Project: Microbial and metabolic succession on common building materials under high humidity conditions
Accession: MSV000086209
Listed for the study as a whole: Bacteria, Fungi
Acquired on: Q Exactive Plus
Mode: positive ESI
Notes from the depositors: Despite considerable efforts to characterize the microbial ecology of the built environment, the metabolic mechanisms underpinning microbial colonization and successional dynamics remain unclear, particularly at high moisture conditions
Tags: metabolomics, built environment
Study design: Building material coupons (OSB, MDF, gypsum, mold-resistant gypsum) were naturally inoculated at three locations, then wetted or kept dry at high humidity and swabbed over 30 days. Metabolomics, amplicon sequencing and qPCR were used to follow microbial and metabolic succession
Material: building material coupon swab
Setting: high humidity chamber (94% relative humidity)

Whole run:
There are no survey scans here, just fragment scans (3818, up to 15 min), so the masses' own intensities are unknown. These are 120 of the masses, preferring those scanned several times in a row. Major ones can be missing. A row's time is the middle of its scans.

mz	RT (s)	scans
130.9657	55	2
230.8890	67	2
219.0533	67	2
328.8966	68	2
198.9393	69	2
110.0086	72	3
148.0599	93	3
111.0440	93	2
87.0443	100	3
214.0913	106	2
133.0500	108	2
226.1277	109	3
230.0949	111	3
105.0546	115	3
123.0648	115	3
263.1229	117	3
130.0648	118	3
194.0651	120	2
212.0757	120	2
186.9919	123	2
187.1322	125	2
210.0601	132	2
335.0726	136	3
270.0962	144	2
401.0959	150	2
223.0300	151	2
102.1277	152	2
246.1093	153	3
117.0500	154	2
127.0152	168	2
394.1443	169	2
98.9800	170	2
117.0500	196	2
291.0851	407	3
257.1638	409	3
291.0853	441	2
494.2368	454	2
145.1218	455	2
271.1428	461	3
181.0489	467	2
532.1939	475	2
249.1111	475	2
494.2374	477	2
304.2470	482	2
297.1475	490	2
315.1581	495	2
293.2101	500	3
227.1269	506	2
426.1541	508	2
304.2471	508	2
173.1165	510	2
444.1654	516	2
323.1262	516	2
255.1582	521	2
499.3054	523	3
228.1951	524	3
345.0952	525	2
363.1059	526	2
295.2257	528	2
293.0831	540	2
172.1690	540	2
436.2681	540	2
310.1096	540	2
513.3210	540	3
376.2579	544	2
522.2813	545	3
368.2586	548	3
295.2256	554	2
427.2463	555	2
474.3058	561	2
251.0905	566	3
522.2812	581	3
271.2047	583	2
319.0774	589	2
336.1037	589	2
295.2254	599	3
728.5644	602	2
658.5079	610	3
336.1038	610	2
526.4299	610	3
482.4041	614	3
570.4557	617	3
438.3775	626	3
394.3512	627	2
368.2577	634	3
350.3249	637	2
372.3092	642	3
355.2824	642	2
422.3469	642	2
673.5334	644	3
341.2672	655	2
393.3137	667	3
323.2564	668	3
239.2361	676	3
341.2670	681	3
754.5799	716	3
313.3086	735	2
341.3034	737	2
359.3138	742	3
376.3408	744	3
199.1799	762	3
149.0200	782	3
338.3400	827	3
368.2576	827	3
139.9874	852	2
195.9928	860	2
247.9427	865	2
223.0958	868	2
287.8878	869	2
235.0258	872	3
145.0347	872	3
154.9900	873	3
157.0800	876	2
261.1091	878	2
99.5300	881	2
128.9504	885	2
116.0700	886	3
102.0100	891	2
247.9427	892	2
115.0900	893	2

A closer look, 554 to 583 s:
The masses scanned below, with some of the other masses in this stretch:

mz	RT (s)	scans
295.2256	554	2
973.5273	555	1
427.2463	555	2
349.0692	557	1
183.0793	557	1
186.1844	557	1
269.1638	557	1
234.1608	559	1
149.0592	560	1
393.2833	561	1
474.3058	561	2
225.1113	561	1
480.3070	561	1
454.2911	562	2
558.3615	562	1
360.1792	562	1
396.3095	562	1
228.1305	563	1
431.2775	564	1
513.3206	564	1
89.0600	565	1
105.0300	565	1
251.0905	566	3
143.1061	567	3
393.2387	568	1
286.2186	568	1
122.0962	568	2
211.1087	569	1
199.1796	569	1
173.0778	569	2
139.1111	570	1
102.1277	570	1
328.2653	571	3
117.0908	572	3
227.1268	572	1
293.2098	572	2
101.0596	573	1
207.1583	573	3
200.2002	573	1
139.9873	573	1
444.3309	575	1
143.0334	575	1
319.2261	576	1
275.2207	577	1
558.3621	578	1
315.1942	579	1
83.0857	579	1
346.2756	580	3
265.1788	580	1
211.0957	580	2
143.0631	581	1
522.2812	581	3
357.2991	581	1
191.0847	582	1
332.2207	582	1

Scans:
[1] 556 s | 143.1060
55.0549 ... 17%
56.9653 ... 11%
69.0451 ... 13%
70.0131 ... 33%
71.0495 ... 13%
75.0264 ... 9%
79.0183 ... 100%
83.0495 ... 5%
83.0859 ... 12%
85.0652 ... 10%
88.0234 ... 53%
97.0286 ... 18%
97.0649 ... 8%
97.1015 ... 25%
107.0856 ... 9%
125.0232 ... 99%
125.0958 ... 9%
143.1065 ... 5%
C8H15O2+; most likely C8H14O2 as [M+H]+. No structure assigned. Some main peaks are unassigned, so the spectrum may be mixed.

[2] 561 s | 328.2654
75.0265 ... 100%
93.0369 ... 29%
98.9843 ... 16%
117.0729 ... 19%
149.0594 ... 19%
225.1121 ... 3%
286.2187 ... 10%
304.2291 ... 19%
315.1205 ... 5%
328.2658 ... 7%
Tentative formulas, best first: C19H38NOS+ 0.15.

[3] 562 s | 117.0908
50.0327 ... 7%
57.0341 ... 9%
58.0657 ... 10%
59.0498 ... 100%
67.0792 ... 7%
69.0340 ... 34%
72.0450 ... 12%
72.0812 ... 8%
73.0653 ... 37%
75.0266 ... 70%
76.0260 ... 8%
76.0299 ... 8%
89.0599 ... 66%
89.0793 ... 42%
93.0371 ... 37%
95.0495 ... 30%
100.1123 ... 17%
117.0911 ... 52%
Composition C6H13O2+; not identified further. This scan alone may not settle the call.
Peak assignments:
  m/z 57.0341 C3H5O+ loss of C3H8O
  m/z 59.0498 C3H7O+ loss of C3H6O
  m/z 69.0340 C4H5O+
  m/z 73.0653 C4H9O+ loss of C2H4O
  m/z 89.0599 C4H9O2+ loss of C2H4
  m/z 117.0911 C6H13O2+ (precursor)

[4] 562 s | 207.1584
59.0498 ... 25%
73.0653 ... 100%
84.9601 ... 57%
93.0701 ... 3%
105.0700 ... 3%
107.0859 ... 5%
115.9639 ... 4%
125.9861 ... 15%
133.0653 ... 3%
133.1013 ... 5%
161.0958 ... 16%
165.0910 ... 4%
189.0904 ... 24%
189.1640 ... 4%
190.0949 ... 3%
Best ion formula, uncertain: C10H23O4+.
Peak assignments:
  m/z 59.0498 C3H7O+
  m/z 73.0653 C4H9O+
  m/z 107.0859 C8H11+
Candidates for C10H22O4 [M+H]+, with the chance of each:
  COCC(C)OCC(C)OCC(C)O: 0.19
  something else: 0.81

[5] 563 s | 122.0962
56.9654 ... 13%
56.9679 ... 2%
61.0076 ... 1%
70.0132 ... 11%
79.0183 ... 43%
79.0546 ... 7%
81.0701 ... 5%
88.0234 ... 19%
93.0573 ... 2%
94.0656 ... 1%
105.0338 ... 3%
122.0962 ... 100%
Composition C8H12N+; not identified further. This scan alone may not settle the call.

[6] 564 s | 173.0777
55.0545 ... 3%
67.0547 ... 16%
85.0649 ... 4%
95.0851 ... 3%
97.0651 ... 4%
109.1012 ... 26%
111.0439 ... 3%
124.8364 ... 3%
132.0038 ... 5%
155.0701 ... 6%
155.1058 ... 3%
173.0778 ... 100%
Best ion formula, uncertain: C6H14NaO4+.

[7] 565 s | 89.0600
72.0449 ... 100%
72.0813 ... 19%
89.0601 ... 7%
Best ion formula, uncertain: C4H9O2+. This scan alone may not settle the call. Some main peaks are unassigned, so the spectrum may be mixed.

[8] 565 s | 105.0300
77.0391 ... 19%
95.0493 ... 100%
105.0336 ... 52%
Unknown.

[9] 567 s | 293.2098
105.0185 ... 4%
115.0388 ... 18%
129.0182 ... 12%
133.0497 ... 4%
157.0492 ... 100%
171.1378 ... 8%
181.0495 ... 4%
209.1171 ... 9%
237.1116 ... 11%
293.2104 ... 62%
Composition C18H29O3+; not identified further. This scan alone may not settle the call. Some main peaks are unassigned, so the spectrum may be mixed.

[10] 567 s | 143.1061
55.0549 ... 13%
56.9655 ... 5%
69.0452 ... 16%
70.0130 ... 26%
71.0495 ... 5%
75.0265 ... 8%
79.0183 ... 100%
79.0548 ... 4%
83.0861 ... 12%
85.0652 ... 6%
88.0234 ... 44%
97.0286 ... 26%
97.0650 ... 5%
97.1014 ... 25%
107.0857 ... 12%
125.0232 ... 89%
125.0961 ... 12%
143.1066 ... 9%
C8H15O2+; most likely C8H14O2 as [M+H]+. No structure assigned. Some main peaks are unassigned, so the spectrum may be mixed.

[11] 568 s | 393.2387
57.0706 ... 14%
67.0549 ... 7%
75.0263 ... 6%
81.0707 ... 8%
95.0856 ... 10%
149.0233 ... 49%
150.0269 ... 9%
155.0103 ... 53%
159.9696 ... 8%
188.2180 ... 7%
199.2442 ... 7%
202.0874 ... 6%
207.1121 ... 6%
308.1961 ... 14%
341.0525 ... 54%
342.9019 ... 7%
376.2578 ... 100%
Best ion formula, uncertain: C19H38O6P+. Some main peaks are unassigned, so the spectrum may be mixed.

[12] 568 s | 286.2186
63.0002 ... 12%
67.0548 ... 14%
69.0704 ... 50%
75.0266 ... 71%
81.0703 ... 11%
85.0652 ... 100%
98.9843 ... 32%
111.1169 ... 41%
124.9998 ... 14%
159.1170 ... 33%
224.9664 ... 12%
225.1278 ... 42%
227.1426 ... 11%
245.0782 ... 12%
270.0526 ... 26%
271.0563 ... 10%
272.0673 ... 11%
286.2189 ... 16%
Tentative formulas, best first: C16H32NOS+ 0.52. The first would be C16H31NOS as [M+H]+. Under C16H32NOS+: peaks explained: 111.1169 C8H15+, 85.0652 C5H9O+, 81.0703 C6H9+, 75.0266 C3H7S+, 69.0704 C5H9+, 67.0548 C5H7+.

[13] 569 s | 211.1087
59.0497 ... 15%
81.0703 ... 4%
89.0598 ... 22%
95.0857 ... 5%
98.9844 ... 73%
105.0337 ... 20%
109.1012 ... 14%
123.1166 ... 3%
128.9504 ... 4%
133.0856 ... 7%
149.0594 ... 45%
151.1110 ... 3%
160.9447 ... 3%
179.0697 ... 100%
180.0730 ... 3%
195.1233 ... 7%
Composition C8H20O4P+; not identified further. This scan alone may not settle the call. Some main peaks are unassigned, so the spectrum may be mixed.

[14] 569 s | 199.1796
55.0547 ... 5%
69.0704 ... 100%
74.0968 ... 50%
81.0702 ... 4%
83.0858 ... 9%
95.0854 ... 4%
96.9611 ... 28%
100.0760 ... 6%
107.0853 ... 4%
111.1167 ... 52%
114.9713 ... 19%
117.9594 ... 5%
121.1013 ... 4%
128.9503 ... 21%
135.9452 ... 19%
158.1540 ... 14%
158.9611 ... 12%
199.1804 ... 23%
Best ion formula, uncertain: C11H23N2O+. The call may need more than this one scan.
Peak assignments:
  m/z 55.0547 C4H7+
  m/z 69.0704 C5H9+
  m/z 74.0968 C4H12N+
  m/z 83.0858 C6H11+
  m/z 100.0760 C5H10NO+ loss of C6H13N
  m/z 107.0853 C8H11+
  m/z 111.1167 C8H15+ loss of C3H8N2O
  m/z 158.1540 C9H20NO+ loss of C2H3N
  m/z 199.1804 C11H23N2O+ (precursor)

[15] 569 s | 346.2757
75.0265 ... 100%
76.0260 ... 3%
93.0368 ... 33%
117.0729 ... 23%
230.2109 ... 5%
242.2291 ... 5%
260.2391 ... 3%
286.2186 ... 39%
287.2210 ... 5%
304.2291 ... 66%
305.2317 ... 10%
Losses from the precursor: C3H6 to 304.2291. Tentative formulas, best first: C19H40NO2S+ 0.18.

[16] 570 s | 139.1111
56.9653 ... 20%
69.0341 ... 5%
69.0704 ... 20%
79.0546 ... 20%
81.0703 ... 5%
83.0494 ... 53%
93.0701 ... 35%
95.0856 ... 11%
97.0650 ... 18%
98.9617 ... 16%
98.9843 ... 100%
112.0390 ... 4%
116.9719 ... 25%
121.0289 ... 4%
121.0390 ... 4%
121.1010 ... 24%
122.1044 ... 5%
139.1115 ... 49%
C9H15O+; most likely C9H14O as [M+H]+. No structure assigned.
Peak assignments:
  m/z 69.0341 C4H5O+ loss of C5H10
  m/z 69.0704 C5H9+ loss of C4H6O
  m/z 79.0546 C6H7+ loss of C3H8O
  m/z 81.0703 C6H9+ loss of C3H6O
  m/z 83.0494 C5H7O+ loss of C4H8
  m/z 93.0701 C7H9+ loss of C2H6O
  m/z 95.0856 C7H11+ loss of C2H4O
  m/z 97.0650 C6H9O+ loss of C3H6
  m/z 121.1010 C9H13+ loss of H2O
  m/z 139.1115 C9H15O+ (precursor)

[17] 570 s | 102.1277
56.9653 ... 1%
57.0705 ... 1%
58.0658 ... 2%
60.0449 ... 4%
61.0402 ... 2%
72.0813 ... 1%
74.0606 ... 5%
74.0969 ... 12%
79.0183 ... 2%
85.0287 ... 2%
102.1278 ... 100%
[M+H]+ of C6H15N, probably Triethylamine, CCN(CC)CC.

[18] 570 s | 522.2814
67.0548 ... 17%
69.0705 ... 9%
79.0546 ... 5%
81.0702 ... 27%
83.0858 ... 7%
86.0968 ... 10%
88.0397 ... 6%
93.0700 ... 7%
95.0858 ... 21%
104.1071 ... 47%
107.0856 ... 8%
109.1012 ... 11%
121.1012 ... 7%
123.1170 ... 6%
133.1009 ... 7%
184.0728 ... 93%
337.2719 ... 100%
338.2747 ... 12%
A weak lead: LPS 18:2, C24H44NO9P, [M+H]+.
Peak assignments:
  m/z 67.0548 C5H7+
  m/z 69.0705 C5H9+
  m/z 79.0546 C6H7+
  m/z 81.0702 C6H9+
  m/z 83.0858 C6H11+
  m/z 86.0968 C5H12N+
  m/z 88.0397 C3H6NO2+
  m/z 93.0700 C7H9+
  m/z 95.0858 C7H11+
  m/z 104.1071 C5H14NO+
  m/z 107.0856 C8H11+
  m/z 109.1012 C8H13+
  m/z 121.1012 C9H13+
  m/z 123.1170 C9H15+
  m/z 133.1009 C10H13+
  m/z 184.0728 C5H15NO4P+
  m/z 337.2719 C21H37O3+

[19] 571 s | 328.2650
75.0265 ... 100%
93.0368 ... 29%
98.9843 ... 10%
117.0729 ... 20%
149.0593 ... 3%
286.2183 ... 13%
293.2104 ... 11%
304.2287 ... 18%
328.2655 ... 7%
Losses from the precursor: C3H6 to 286.2183. Tentative formulas, best first: C19H38NOS+ 0.16.

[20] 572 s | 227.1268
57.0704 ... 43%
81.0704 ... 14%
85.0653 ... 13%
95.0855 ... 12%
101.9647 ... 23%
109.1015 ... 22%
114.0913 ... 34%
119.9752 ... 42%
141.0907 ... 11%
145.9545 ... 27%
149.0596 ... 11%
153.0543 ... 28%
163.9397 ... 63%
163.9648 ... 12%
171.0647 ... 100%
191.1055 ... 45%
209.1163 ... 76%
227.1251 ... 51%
Losses from the precursor: H2O to 209.1163, 2 H2O to 191.1055, C4H8 to 171.0647, C6H10O4 to 81.0704. Fragments with one fitting formula: 109.1015 C8H13+, 95.0855 C7H11+, 85.0653 C5H9O+, 81.0704 C6H9+, 57.0704 C4H9+.

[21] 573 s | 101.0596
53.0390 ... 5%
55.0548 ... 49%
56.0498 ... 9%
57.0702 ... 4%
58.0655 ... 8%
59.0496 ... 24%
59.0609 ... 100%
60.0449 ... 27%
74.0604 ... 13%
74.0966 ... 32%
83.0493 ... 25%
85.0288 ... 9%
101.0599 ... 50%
Composition C5H9O2+; not identified further.

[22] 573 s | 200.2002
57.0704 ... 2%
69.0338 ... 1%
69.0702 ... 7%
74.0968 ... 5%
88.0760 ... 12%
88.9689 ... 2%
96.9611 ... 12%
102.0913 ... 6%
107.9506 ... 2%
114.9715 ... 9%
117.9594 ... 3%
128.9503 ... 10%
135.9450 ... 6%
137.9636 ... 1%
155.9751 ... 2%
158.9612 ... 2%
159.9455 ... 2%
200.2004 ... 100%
C12H26NO+; most likely C12H25NO as [M+H]+. No structure assigned.

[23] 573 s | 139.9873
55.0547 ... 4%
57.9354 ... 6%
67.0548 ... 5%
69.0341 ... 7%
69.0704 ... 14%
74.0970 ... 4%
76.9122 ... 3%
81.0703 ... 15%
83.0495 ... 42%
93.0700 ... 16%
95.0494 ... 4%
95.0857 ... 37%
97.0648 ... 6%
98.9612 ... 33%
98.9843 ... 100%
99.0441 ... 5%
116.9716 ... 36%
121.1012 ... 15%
Unknown.

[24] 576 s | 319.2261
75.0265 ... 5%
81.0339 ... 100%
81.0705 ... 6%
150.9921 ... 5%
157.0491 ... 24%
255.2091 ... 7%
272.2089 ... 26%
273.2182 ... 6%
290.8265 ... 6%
Best ion formula, uncertain: C20H31O3+.
Peak assignments:
  m/z 81.0339 C5H5O+
  m/z 81.0705 C6H9+
  m/z 255.2091 C19H27+ loss of CH2O2 + H2O
Candidates for C20H30O3 [M+H]+, with the chance of each:
  CC1CC2OCC3(C)CCCC(C)(C23)C1(O)CCc1ccoc1: 0.08
  CCC(=O)CC1C(C)(C)CCCC1(C)C(=O)CCc1ccoc1: 0.06
  something else: 0.86

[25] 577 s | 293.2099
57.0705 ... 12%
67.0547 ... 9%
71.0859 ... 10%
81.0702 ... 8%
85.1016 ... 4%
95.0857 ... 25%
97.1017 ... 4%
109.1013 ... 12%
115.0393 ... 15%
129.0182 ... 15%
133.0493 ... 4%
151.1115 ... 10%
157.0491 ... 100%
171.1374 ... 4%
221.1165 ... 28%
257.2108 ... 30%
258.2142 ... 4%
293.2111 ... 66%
Best ion formula, uncertain: C18H29O3+. This scan alone may not settle the call.

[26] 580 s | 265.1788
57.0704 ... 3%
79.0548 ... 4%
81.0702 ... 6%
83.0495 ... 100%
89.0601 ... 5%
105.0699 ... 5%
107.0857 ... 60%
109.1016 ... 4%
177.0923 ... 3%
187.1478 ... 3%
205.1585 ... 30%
C16H25O3+; most likely C16H24O3 as [M+H]+. No structure assigned. Likely class: Prenol lipids.
Peak assignments:
  m/z 79.0548 C6H7+
  m/z 81.0702 C6H9+
  m/z 83.0495 C5H7O+
  m/z 105.0699 C8H9+
  m/z 107.0857 C8H11+
  m/z 109.1016 C8H13+
  m/z 205.1585 C14H21O+ loss of C2H4O2
Candidates for C16H24O3 [M+H]+, with the chance of each:
  Dehydrojuvabione, COC(=O)C1=CCC(C(C)CC(=O)C=C(C)C)CC1: 0.47
  CC=C(C)C(=O)C1C(C)=CC(OC(C)=O)CC1(C)C: 0.04
  something else: 0.49

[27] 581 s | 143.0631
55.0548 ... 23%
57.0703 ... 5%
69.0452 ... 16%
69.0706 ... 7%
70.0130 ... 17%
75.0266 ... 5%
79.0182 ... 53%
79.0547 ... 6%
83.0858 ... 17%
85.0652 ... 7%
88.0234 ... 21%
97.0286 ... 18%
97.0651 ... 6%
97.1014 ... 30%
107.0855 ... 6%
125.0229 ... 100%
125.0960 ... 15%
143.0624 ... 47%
Best ion formula, uncertain: C6H11N2S+. The call may need more than this one scan. Some main peaks are unassigned, so the spectrum may be mixed.

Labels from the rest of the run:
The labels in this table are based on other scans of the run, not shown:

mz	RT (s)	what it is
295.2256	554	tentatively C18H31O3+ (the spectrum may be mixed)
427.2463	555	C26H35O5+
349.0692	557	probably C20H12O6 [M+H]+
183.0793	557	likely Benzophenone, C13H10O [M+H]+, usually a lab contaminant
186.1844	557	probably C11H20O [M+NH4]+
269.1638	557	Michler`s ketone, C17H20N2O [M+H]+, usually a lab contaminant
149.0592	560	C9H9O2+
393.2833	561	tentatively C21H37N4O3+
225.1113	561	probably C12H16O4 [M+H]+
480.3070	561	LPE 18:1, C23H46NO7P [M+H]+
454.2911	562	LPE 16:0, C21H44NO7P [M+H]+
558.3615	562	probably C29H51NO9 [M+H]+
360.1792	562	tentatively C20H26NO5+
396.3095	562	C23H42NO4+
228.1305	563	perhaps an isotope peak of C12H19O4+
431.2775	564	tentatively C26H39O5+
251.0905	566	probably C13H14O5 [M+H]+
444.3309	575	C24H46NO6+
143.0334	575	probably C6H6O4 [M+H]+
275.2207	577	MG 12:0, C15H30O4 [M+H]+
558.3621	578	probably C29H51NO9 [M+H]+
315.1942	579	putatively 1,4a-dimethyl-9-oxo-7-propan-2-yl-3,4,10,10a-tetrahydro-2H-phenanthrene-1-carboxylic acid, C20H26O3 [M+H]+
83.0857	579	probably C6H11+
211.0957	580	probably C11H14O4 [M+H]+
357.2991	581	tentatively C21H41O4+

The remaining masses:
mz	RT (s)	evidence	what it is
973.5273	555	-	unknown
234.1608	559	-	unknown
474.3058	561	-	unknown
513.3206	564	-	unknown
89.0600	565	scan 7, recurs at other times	tentatively C4H9O2+ (the spectrum may be mixed) (perhaps background, or a peak's tail)
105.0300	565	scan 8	unknown
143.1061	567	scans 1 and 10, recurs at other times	probably C8H14O2 [M+H]+ (the spectrum may be mixed) (perhaps background, or a peak's tail)
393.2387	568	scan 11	tentatively C19H38O6P+ (the spectrum may be mixed)
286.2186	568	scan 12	unknown
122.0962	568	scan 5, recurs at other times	probably C8H12N+ (perhaps background, or a peak's tail)
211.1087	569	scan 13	probably C8H20O4P+ (the spectrum may be mixed)
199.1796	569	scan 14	tentatively C11H23N2O+
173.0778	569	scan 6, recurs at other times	tentatively C6H14NaO4+ (perhaps background, or a peak's tail)
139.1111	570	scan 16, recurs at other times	probably C9H14O [M+H]+ (perhaps background, or a peak's tail)
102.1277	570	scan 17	likely Triethylamine, C6H15N [M+H]+, usually a lab contaminant
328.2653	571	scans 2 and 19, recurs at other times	unknown (perhaps background, or a peak's tail)
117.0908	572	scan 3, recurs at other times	probably C6H13O2+ (perhaps background, or a peak's tail)
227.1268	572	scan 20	unknown
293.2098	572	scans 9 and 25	probably C18H29O3+ (the spectrum may be mixed)
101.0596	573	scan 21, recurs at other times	probably C5H9O2+ (perhaps background, or a peak's tail)
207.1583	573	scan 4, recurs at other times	tentatively C10H23O4+ (perhaps background, or a peak's tail)
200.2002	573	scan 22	probably C12H25NO [M+H]+
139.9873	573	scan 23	unknown
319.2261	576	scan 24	tentatively C20H31O3+
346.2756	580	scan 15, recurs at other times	unknown (perhaps background, or a peak's tail)
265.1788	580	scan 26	probably C16H24O3 [M+H]+
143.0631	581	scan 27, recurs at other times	tentatively C6H11N2S+ (the spectrum may be mixed) (perhaps background, or a peak's tail)
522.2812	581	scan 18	tentatively LPS 18:2, C24H44NO9P [M+H]+
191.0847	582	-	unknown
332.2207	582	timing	probably [M+NH4]+ of the molecule that gives 315.1942 (C20H26O3)

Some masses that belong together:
- At 579 s, 2 masses probably come from one molecule, putatively 1,4a-dimethyl-9-oxo-7-propan-2-yl-3,4,10,10a-tetrahydro-2H-phenanthrene-1-carboxylic acid (C20H26O3): 315.1942 [M+H]+ and 332.2207 [M+NH4]+.